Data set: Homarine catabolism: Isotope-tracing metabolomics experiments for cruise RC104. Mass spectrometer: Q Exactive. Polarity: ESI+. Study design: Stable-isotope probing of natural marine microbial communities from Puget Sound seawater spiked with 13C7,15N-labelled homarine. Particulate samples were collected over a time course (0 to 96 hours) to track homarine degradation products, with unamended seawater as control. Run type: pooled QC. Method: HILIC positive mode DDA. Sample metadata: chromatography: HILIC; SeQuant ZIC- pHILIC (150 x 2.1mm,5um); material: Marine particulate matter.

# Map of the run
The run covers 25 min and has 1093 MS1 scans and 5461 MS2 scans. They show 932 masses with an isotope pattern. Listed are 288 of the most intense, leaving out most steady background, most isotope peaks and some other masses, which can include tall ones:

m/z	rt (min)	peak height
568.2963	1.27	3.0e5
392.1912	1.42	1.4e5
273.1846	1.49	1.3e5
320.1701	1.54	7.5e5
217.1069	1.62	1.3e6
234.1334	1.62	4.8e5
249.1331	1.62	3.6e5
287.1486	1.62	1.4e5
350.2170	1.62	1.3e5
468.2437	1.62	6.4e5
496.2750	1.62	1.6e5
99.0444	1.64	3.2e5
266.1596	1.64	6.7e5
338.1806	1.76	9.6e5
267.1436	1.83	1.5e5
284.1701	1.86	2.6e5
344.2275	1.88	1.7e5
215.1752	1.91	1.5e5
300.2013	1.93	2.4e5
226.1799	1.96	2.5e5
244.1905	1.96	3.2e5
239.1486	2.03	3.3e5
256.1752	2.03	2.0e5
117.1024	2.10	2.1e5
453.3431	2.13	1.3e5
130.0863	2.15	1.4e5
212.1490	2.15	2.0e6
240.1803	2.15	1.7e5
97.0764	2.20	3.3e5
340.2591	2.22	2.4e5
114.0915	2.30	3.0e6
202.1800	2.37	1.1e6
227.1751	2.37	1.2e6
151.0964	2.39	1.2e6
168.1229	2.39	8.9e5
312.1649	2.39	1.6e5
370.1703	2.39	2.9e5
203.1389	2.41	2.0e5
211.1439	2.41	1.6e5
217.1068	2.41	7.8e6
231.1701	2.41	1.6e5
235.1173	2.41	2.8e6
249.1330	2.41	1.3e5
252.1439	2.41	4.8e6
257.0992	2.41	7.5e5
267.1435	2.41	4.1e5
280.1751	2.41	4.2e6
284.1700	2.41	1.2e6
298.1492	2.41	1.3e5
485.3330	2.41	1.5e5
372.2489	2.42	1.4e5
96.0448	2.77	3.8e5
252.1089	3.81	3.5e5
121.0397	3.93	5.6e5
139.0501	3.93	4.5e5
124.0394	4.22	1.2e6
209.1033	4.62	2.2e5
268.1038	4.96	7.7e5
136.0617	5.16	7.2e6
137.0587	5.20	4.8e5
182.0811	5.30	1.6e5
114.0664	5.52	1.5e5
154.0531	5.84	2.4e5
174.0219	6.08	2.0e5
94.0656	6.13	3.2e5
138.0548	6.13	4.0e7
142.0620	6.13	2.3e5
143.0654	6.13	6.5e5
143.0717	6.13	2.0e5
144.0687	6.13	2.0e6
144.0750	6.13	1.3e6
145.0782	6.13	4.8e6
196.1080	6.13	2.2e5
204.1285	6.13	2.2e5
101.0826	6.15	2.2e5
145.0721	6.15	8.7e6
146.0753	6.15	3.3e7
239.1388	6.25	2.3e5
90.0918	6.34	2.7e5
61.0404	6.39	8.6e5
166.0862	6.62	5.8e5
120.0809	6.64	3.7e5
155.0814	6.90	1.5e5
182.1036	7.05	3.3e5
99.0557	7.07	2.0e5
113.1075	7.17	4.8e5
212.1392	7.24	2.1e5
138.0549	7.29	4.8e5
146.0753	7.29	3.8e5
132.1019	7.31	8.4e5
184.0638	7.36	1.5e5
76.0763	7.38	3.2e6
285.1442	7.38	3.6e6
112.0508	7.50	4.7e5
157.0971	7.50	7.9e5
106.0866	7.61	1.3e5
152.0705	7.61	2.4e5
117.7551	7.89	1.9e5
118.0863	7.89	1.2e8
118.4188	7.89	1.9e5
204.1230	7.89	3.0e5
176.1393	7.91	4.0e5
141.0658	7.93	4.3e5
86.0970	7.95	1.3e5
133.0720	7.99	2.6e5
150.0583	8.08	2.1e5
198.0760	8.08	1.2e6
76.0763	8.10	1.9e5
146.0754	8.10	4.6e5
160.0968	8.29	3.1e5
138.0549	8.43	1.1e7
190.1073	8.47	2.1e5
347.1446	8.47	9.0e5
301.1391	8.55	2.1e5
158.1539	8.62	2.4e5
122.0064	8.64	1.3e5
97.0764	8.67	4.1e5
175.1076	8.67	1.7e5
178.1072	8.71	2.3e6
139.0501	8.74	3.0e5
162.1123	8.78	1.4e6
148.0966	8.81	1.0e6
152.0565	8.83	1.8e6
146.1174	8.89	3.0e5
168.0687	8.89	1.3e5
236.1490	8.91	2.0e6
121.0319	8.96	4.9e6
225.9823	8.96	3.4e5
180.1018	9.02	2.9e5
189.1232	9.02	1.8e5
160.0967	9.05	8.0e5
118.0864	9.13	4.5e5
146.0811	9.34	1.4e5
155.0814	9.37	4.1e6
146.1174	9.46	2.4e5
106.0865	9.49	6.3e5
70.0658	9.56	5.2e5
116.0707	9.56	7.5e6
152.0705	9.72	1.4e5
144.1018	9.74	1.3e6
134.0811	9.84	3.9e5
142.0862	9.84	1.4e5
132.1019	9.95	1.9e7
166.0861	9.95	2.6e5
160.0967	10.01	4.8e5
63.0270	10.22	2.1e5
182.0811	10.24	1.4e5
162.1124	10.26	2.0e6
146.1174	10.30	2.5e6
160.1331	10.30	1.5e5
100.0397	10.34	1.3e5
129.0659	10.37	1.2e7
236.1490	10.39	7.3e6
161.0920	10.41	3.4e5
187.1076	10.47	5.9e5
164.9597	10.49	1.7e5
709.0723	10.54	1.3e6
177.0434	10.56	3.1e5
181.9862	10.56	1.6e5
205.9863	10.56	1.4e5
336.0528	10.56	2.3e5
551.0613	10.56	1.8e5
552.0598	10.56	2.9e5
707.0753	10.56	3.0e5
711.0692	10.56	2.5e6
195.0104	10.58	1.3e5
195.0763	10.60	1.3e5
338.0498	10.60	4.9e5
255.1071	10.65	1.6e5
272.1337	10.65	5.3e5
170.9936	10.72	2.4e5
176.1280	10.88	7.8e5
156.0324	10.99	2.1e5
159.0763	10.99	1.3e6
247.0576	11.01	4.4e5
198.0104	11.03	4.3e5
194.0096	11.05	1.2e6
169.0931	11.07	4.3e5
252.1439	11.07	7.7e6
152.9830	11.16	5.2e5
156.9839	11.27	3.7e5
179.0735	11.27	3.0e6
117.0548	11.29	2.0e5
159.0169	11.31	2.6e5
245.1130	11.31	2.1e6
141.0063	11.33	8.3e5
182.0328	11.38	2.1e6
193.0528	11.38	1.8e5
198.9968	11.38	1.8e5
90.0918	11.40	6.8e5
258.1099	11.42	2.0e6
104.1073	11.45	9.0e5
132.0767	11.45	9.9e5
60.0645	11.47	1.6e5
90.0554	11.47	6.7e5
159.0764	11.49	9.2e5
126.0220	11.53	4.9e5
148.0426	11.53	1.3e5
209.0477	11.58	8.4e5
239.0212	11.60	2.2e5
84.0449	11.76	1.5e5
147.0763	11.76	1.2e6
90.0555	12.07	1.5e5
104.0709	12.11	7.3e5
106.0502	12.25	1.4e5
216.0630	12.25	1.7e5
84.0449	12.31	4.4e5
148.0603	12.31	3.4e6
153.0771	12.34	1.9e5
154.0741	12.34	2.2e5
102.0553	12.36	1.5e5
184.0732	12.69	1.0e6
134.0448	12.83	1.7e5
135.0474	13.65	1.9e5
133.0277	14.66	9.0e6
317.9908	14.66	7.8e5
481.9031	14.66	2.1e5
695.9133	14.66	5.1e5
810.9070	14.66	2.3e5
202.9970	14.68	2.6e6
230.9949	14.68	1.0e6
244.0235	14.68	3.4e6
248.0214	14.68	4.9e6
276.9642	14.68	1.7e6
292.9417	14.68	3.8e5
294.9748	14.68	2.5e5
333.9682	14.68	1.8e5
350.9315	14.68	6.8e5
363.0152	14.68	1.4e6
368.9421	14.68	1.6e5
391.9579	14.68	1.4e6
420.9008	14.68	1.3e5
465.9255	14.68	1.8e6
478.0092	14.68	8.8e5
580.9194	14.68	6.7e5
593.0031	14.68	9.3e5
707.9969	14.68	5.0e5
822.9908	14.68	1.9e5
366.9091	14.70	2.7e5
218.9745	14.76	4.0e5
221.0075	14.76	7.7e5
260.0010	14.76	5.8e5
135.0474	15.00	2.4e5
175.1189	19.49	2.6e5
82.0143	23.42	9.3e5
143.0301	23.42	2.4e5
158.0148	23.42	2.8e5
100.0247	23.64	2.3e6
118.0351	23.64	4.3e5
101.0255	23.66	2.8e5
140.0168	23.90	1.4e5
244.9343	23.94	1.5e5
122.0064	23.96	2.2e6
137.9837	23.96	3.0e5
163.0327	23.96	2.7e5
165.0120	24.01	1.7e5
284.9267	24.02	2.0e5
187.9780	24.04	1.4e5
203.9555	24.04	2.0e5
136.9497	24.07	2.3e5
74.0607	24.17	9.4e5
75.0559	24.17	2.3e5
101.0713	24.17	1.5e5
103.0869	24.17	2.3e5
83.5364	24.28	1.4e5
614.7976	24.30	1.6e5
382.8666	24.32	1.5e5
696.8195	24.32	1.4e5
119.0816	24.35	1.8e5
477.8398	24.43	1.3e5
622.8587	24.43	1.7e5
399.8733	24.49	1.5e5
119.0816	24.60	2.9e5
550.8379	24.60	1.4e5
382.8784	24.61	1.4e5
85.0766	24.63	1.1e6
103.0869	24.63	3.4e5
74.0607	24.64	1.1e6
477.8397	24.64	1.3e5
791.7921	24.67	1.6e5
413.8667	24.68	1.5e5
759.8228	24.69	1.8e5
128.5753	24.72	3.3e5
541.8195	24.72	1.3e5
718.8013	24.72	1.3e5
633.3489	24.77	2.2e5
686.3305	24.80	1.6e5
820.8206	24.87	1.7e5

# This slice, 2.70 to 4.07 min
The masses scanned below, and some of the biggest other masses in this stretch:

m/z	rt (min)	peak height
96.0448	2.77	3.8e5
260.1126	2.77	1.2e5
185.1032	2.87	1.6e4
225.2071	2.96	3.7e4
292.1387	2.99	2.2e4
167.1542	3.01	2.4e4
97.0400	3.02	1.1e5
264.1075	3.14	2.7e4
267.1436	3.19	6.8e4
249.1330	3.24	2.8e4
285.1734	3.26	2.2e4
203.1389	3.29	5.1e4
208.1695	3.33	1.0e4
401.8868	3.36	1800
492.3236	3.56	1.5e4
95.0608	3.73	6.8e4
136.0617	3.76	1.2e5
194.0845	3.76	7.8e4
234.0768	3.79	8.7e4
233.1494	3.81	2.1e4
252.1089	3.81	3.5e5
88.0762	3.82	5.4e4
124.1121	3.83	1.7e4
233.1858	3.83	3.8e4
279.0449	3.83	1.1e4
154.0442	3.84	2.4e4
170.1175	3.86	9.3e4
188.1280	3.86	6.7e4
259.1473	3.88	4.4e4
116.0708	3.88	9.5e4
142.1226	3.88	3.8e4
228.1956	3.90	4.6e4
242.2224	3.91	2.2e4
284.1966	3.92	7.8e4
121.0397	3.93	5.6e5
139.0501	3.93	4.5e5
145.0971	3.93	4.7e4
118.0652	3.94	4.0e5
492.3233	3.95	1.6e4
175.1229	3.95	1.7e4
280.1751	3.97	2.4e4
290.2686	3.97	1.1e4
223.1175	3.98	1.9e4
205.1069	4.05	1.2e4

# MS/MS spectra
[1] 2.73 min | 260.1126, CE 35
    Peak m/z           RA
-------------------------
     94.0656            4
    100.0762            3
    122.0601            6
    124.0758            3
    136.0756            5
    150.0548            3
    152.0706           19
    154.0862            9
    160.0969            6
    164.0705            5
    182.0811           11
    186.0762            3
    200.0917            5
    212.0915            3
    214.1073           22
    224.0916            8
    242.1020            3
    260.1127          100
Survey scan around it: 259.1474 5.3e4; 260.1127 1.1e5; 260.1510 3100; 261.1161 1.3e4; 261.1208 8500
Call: Likely formula C11H17NO6 ([M+H]+, ion C11H18NO6+). Confidence 0.97.
Peak formulas, by exact mass:
- m/z 94.0656 C6H8N+
- m/z 100.0762 C5H10NO+
- m/z 122.0601 C7H8NO+
- m/z 124.0758 C7H10NO+
- m/z 136.0756 C8H10NO+
- m/z 150.0548 C8H8NO2+
- m/z 152.0706 C8H10NO2+
- m/z 154.0862 C8H12NO2+
- m/z 160.0969 C7H14NO3+
- m/z 164.0705 C9H10NO2+
- m/z 182.0811 C9H12NO3+
- m/z 186.0762 C8H12NO4+
- m/z 200.0917 C9H14NO4+
- m/z 212.0915 C10H14NO4+
- m/z 214.1073 C10H16NO4+
- m/z 224.0916 C11H14NO4+
- m/z 242.1020 C11H16NO5+
- m/z 260.1127 C11H18NO6+ precursor

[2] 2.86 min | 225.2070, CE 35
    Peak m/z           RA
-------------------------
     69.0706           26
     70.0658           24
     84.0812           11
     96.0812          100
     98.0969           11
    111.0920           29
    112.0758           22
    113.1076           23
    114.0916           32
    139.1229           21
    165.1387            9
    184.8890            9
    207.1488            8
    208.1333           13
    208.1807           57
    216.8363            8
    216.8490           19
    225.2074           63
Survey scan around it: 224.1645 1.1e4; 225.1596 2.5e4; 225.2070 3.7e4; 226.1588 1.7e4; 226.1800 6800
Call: Composition C12H25N4+; not identified further. Confidence 0.93.
Peak formulas, by exact mass:
- m/z 69.0706 C5H9+
- m/z 70.0658 C4H8N+
- m/z 84.0812 C5H10N+
- m/z 96.0812 C6H10N+
- m/z 98.0969 C6H12N+
- m/z 111.0920 C6H11N2+
- m/z 113.1076 C6H13N2+
- m/z 139.1229 C8H15N2+
- m/z 165.1387 C10H17N2+
- m/z 208.1807 C12H22N3+
- m/z 225.2074 C12H25N4+ precursor

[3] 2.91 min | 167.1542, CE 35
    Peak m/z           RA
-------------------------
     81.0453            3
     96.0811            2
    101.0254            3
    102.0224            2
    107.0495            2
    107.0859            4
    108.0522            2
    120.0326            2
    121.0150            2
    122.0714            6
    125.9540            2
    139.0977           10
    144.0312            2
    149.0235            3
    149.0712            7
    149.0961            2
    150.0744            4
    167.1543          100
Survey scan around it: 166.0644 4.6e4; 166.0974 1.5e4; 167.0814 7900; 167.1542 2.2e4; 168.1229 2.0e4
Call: Ion formula probably C10H19N2+. Possibly formed in the source. The spectrum may be mixed.

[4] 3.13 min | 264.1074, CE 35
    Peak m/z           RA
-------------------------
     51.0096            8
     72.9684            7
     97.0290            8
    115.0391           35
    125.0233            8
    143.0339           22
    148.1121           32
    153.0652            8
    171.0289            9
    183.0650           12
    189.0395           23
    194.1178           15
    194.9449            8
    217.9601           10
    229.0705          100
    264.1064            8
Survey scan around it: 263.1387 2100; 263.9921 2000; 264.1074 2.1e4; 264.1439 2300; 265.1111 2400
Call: Likely formula C10H14O7 ([M+NH4]+, ion C10H18NO7+). Confidence 0.91.
Peak formulas, by exact mass:
- m/z 97.0290 C5H5O2+
- m/z 115.0391 C5H7O3+
- m/z 125.0233 C6H5O3+
- m/z 143.0339 C6H7O4+
- m/z 171.0289 C7H7O5+
- m/z 183.0650 C9H11O4+
- m/z 189.0395 C7H9O6+
- m/z 229.0705 C10H13O6+
- m/z 264.1064 C10H18NO7+ precursor

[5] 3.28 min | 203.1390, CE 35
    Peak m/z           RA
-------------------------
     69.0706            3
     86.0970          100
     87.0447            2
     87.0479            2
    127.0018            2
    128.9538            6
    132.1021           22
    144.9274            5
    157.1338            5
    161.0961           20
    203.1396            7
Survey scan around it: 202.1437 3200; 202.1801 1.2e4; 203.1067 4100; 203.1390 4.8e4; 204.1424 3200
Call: Likely formula C9H18N2O3 ([M+H]+, ion C9H19N2O3+). Confidence 0.98. Class: Carboxylic acids and derivatives.
Structure candidates for C9H18N2O3 [M+H]+, most likely first:
- Ala-Ile, CCC(C)C(NC(=O)C(C)N)C(=O)O: 0.11
- Ala-Leu, CC(C)CC(NC(=O)C(C)N)C(=O)O: 0.06
- not listed: 0.83
Peak formulas, by exact mass:
- m/z 86.0970 C5H12N+
- m/z 132.1021 C6H14NO2+
- m/z 157.1338 C8H17N2O+
- m/z 203.1396 C9H19N2O3+ precursor

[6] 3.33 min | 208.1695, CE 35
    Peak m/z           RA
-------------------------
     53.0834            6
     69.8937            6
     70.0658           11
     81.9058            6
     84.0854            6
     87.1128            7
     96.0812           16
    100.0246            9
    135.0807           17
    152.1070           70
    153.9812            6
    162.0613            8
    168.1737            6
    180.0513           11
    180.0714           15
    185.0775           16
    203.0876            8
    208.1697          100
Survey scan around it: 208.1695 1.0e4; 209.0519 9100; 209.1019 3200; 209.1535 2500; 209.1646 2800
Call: Composition C13H22NO+; not identified further. Confidence 0.94.
Structure candidates for C13H21NO [M+H]+, most likely first:
- 4-[2-(tert-butylamino)ethyl]-2-methylphenol, Cc1cc(CCNC(C)(C)C)ccc1O: 0.16
- 4-[3-(tert-butylamino)propyl]phenol, CC(C)(C)NCCCc1ccc(O)cc1: 0.03
- not listed: 0.81
Peak formulas, by exact mass:
- m/z 70.0658 C4H8N+
- m/z 96.0812 C6H10N+
- m/z 135.0807 C9H11O+
- m/z 152.1070 C9H14NO+
- m/z 208.1697 C13H22NO+ precursor

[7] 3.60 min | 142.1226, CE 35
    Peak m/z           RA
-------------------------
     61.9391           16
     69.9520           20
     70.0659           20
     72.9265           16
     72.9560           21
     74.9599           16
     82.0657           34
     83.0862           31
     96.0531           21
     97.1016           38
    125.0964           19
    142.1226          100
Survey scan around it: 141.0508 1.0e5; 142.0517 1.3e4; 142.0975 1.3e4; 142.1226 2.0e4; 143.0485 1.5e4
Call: Composition C8H16NO+; not identified further. Confidence 0.95.
Structure candidates for C8H15NO [M+H]+, most likely first:
- 5-amino-2,2,3-trimethylcyclopentan-1-one, CC1CC(N)C(=O)C1(C)C: 0.20
- 4,4,5,5-tetramethylpyrrolidin-2-one, CC1(C)CC(=O)NC1(C)C: 0.06
- 6-hydroxy-2,2-dimethylhexanenitrile, CC(C)(C#N)CCCCO: 0.03
- not listed: 0.71
Peak formulas, by exact mass:
- m/z 70.0659 C4H8N+
- m/z 82.0657 C5H8N+
- m/z 83.0862 C6H11+
- m/z 97.1016 C7H13+
- m/z 125.0964 C8H13O+
- m/z 142.1226 C8H16NO+ precursor

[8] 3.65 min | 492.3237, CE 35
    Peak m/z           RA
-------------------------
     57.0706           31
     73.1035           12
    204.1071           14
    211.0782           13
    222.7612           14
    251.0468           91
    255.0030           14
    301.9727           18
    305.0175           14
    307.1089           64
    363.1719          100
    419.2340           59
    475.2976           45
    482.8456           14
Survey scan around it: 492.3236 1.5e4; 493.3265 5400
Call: Likely formula C28H43O4P ([M+NH4]+, ion C28H47NO4P+). Confidence 0.92. Class: Organic phosphoric acids and derivatives.
Structure candidates for C28H43O4P [M+NH4]+, most likely first:
- bis(2,4-ditert-butylphenyl) hydrogen phosphate, CC(C)(C)c1ccc(OP(=O)(O)Oc2ccc(C(C)(C)C)cc2C(C)(C)C)c(C(C)(C)C)c1: 0.53
- bis(2,6-ditert-butylphenyl) hydrogen phosphate, CC(C)(C)c1cccc(C(C)(C)C)c1OP(=O)(O)Oc1c(C(C)(C)C)cccc1C(C)(C)C: 0.04
- bis(3,5-ditert-butylphenyl) hydrogen phosphate, CC(C)(C)c1cc(OP(=O)(O)Oc2cc(C(C)(C)C)cc(C(C)(C)C)c2)cc(C(C)(C)C)c1: 0.03
- not listed: 0.40
Peak formulas, by exact mass:
- m/z 57.0706 C4H9+
- m/z 251.0468 C12H12O4P+
- m/z 363.1719 C20H28O4P+
- m/z 475.2976 C28H44O4P+

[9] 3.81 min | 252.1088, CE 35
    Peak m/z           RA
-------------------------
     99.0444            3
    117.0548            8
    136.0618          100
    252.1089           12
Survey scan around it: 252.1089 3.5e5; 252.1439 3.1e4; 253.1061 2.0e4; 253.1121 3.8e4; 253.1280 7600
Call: C10H13N5O3, seen as [M+H]+. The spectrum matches Deoxyadenosine, Nc1ncnc2c1ncn2C1CC(O)C(CO)O1 (MSI level 2).
Peak formulas, by exact mass:
- m/z 99.0444 C5H7O2+
- m/z 117.0548 C5H9O3+ from *C1CC(O)C(CO)O1
- m/z 136.0618 C5H6N5+ protonated adenine
- m/z 252.1089 C10H14N5O3+ precursor

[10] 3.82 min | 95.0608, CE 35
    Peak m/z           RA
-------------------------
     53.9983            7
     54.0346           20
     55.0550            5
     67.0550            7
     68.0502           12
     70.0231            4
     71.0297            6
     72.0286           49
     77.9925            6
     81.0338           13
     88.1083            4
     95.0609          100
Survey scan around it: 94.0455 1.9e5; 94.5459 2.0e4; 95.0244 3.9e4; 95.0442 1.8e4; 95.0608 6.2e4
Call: Formula: undetermined. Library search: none. The spectrum may be mixed.

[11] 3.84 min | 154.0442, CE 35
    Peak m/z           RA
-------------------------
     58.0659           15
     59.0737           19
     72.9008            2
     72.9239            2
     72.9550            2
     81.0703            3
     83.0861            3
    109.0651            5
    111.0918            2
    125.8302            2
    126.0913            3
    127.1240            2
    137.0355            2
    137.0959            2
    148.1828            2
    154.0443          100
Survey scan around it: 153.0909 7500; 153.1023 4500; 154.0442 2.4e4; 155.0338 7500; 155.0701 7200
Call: Low-mass fragments fit 109.0651 C7H9O+, 81.0703 C6H9+. Formula: undetermined. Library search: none.

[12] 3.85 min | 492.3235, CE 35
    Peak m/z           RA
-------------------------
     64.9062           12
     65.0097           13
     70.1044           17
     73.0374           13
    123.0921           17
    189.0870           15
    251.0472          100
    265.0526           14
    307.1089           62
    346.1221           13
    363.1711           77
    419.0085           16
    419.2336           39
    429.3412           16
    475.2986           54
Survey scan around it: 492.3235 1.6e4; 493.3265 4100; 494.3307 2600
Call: Composition C28H47NO4P+; not identified further. This scan alone may not settle the call.

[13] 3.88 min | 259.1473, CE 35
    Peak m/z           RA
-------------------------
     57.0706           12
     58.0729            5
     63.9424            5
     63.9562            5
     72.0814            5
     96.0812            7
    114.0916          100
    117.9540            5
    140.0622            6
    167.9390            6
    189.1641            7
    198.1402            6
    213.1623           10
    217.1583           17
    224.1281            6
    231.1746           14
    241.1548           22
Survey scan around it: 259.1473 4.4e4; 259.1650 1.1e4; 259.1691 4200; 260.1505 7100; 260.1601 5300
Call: Low-mass fragments fit 114.0916 C6H12NO+, 96.0812 C6H10N+, 72.0814 C4H10N+. Candidate ion formulas, none certain: C12H23N2O2S+, score 0.33. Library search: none.

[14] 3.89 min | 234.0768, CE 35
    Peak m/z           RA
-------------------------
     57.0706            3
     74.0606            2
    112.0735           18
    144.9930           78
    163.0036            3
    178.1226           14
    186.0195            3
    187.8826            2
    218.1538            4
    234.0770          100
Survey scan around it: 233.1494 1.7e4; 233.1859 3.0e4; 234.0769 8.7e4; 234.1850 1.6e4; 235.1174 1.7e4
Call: [M+Na]+ of C7H17NO4S; best candidate, uncertain: C[N+](C)(CCO)CCCS(=O)(=O)[O-]. Confidence 0.54. Class: Organic sulfonic acids and derivatives.
Structure candidates for C7H17NO4S [M+Na]+, most likely first:
- C[N+](C)(CCO)CCCS(=O)(=O)[O-]: 0.54
- not listed: 0.46
Peak formulas, by exact mass:
- m/z 112.0735 C4H11NNaO+
- m/z 144.9930 C3H6NaO3S+
- m/z 234.0770 C7H17NNaO4S+ precursor

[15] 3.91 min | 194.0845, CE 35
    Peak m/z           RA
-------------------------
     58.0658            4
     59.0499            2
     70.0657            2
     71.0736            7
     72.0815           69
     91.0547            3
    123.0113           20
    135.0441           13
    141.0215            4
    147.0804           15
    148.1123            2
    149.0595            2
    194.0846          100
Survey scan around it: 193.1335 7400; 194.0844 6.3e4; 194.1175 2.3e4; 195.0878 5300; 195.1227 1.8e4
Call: Ion formula probably C7H16NO3S+. Confidence 0.77.
Peak formulas, by exact mass:
- m/z 58.0658 C3H8N+
- m/z 72.0815 C4H10N+
- m/z 91.0547 C7H7+
- m/z 123.0113 C3H7O3S+
- m/z 194.0846 C7H16NO3S+ precursor

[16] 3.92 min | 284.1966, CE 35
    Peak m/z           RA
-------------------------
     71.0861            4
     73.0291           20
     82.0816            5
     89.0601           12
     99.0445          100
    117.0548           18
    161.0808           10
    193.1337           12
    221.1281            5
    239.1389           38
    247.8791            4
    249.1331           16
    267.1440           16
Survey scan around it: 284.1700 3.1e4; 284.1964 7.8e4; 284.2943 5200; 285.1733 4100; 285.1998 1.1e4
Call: Ion formula probably C14H26N3O3+. This scan alone may not settle the call. Confidence 0.84.
Peak formulas, by exact mass:
- m/z 71.0861 C5H11+
- m/z 73.0291 C3H5O2+
- m/z 99.0445 C5H7O2+
- m/z 117.0548 C5H9O3+
- m/z 193.1337 C11H17N2O+
- m/z 221.1281 C12H17N2O2+
- m/z 239.1389 C12H19N2O3+

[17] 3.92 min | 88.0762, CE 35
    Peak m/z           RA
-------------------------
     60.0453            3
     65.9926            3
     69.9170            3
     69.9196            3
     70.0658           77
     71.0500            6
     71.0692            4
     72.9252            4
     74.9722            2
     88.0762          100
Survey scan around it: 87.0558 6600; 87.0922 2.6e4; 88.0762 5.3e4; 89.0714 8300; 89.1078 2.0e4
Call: Likely formula C4H9NO ([M+H]+, ion C4H10NO+). Confidence 0.83.
Structure candidates for C4H9NO [M+H]+, most likely first:
- 3-aminobut-3-en-2-ol, C=C(N)C(C)O: 0.06
- 1-aminobut-3-en-1-ol, C=CCC(N)O: 0.04
- 2-methylazetidin-2-ol, CC1(O)CCN1: 0.04
- not listed: 0.86
Peak formulas, by exact mass:
- m/z 60.0453 C2H6NO+
- m/z 70.0658 C4H8N+
- m/z 71.0500 C4H7O+
- m/z 88.0762 C4H10NO+ precursor

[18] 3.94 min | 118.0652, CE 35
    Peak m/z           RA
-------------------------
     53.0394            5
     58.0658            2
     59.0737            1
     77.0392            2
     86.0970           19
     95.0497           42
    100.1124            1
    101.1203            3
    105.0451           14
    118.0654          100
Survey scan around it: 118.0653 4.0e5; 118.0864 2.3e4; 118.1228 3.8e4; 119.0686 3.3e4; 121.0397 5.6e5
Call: Composition C8H8N+; not identified further.

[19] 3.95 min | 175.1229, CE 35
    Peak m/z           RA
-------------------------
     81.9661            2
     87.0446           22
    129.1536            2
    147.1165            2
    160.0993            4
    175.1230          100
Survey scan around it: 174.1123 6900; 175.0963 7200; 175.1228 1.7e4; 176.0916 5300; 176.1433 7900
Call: Ion formula probably C11H15N2+. This scan alone may not settle the call.

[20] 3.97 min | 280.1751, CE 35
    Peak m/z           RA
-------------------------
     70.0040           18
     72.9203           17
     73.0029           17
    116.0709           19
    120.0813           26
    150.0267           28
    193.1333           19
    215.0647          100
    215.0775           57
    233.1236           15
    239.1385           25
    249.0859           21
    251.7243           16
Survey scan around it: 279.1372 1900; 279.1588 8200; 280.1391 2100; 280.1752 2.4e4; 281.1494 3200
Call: Low-mass fragments fit 120.0813 C8H10N+, 116.0709 C5H10NO2+. Formula: undetermined. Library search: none.

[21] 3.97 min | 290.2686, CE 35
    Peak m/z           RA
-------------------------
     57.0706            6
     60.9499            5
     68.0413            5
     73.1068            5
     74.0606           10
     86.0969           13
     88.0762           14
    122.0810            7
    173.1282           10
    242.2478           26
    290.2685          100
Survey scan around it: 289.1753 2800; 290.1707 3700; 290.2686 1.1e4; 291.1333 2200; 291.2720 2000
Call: Composition C16H36NO3+; not identified further. Confidence 0.97.
Structure candidates for C16H32O3 [M+NH4]+, most likely first:
- hydroxyhexadecanoate, CCCCCCCCCCCCCCC(O)C(=O)O: 0.18
- 16-hydroxypalmitic acid, O=C(O)CCCCCCCCCCCCCCCO: 0.04
- not listed: 0.78
Peak formulas, by exact mass:
- m/z 57.0706 C4H9+
- m/z 74.0606 C3H8NO+
- m/z 86.0969 C5H12N+
- m/z 88.0762 C4H10NO+
- m/z 122.0810 C4H12NO3+
- m/z 242.2478 C15H32NO+
- m/z 290.2685 C16H36NO3+ precursor

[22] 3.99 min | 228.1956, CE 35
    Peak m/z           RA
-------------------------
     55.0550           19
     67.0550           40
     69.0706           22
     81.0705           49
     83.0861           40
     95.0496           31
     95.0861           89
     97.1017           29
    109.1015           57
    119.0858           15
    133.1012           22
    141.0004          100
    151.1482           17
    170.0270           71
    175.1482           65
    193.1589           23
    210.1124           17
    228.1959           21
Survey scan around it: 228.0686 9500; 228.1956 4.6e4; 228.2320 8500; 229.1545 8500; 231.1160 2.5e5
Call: Likely formula C13H25NO2 ([M+H]+, ion C13H26NO2+). Confidence 0.73.
Structure candidates for C13H25NO2 [M+H]+, most likely first:
- 13-aminotridec-8-enoic acid, NCCCCC=CCCCCCCC(=O)O: 0.33
- not listed: 0.67
Peak formulas, by exact mass:
- m/z 55.0550 C4H7+
- m/z 67.0550 C5H7+
- m/z 69.0706 C5H9+
- m/z 81.0705 C6H9+
- m/z 83.0861 C6H11+
- m/z 95.0496 C6H7O+
- m/z 95.0861 C7H11+
- m/z 97.1017 C7H13+
- m/z 109.1015 C8H13+
- m/z 119.0858 C9H11+
- m/z 133.1012 C10H13+
- m/z 151.1482 C11H19+
- m/z 175.1482 C13H19+
- m/z 193.1589 C13H21O+
- m/z 228.1959 C13H26NO2+ precursor

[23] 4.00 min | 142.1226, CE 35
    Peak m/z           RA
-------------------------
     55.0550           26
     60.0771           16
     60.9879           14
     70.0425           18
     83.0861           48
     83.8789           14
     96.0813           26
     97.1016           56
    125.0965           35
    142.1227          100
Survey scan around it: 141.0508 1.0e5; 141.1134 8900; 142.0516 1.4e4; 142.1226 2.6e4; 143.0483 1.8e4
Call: Composition C8H16NO+; not identified further. Confidence 1.00.
Structure candidates for C8H17NO2 [M+H-H2O]+, most likely first:
- Pregabalin, CC(C)CC(CN)CC(=O)O: 0.29
- 3-aminooctanoic acid, CCCCCC(N)CC(=O)O: 0.03
- not listed: 0.68
Peak formulas, by exact mass:
- m/z 55.0550 C4H7+
- m/z 83.0861 C6H11+
- m/z 96.0813 C6H10N+
- m/z 97.1016 C7H13+
- m/z 125.0965 C8H13O+
- m/z 142.1227 C8H16NO+ precursor

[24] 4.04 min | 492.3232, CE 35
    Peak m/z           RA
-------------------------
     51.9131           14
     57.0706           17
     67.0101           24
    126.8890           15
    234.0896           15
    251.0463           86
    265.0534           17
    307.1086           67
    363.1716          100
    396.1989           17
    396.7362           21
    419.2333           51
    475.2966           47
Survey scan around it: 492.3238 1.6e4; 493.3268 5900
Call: Likely formula C28H43O4P ([M+NH4]+, ion C28H47NO4P+).

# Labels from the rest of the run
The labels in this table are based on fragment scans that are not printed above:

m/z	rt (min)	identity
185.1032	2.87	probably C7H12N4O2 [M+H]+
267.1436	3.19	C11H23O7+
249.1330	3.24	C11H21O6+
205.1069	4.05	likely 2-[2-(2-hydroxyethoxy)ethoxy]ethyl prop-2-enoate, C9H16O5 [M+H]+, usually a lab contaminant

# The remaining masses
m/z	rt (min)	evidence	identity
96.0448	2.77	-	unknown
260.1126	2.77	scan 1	probably C11H17NO6 [M+H]+
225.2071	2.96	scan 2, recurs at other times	C12H25N4+ (perhaps background, or a peak's tail)
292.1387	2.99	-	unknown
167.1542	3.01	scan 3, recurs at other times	tentatively C10H19N2+ (the spectrum may be mixed) (perhaps background, or a peak's tail)
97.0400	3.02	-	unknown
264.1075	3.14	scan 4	probably C10H14O7 [M+NH4]+
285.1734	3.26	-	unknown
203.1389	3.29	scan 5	probably C9H18N2O3 [M+H]+
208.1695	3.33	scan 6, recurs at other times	C13H22NO+ (perhaps background, or a peak's tail)
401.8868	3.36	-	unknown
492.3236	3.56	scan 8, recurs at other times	probably C28H43O4P [M+NH4]+ (perhaps background, or a peak's tail)
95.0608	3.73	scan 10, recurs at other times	unknown (perhaps background, or a peak's tail)
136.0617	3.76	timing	probably an in-source fragment of the molecule that gives 252.1089 (putatively Deoxyadenosine)
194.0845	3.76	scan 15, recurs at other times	tentatively C7H16NO3S+ (perhaps background, or a peak's tail)
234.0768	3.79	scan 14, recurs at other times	tentatively C[N+](C)(CCO)CCCS(=O)(=O)[O-], C7H17NO4S [M+Na]+, usually a lab contaminant (perhaps background, or a peak's tail)
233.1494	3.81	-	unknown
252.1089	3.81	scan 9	putatively Deoxyadenosine, C10H13N5O3 [M+H]+
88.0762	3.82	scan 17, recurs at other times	probably C4H9NO [M+H]+ (perhaps background, or a peak's tail)
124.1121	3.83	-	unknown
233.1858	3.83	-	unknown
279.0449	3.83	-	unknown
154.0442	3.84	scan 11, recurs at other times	unknown (perhaps background, or a peak's tail)
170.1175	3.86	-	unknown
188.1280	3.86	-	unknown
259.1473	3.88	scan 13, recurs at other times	unknown (perhaps background, or a peak's tail)
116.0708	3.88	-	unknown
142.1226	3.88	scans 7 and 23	C8H16NO+
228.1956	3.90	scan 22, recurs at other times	probably C13H25NO2 [M+H]+ (perhaps background, or a peak's tail)
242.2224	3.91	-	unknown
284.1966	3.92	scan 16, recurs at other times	tentatively C14H26N3O3+ (perhaps background, or a peak's tail)
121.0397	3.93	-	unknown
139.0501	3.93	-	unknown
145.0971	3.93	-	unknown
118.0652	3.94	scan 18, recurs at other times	probably C8H8N+ (perhaps background, or a peak's tail)
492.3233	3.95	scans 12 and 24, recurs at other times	probably C28H43O4P [M+NH4]+ (perhaps background, or a peak's tail)
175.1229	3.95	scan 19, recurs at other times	tentatively C11H15N2+ (perhaps background, or a peak's tail)
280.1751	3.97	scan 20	unknown
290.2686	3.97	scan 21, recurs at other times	C16H36NO3+ (perhaps background, or a peak's tail)
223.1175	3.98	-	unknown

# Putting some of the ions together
- At 3.81 min, 2 masses probably come from one molecule, putatively Deoxyadenosine (C10H13N5O3): 252.1089 [M+H]+ and 136.0617 fragment.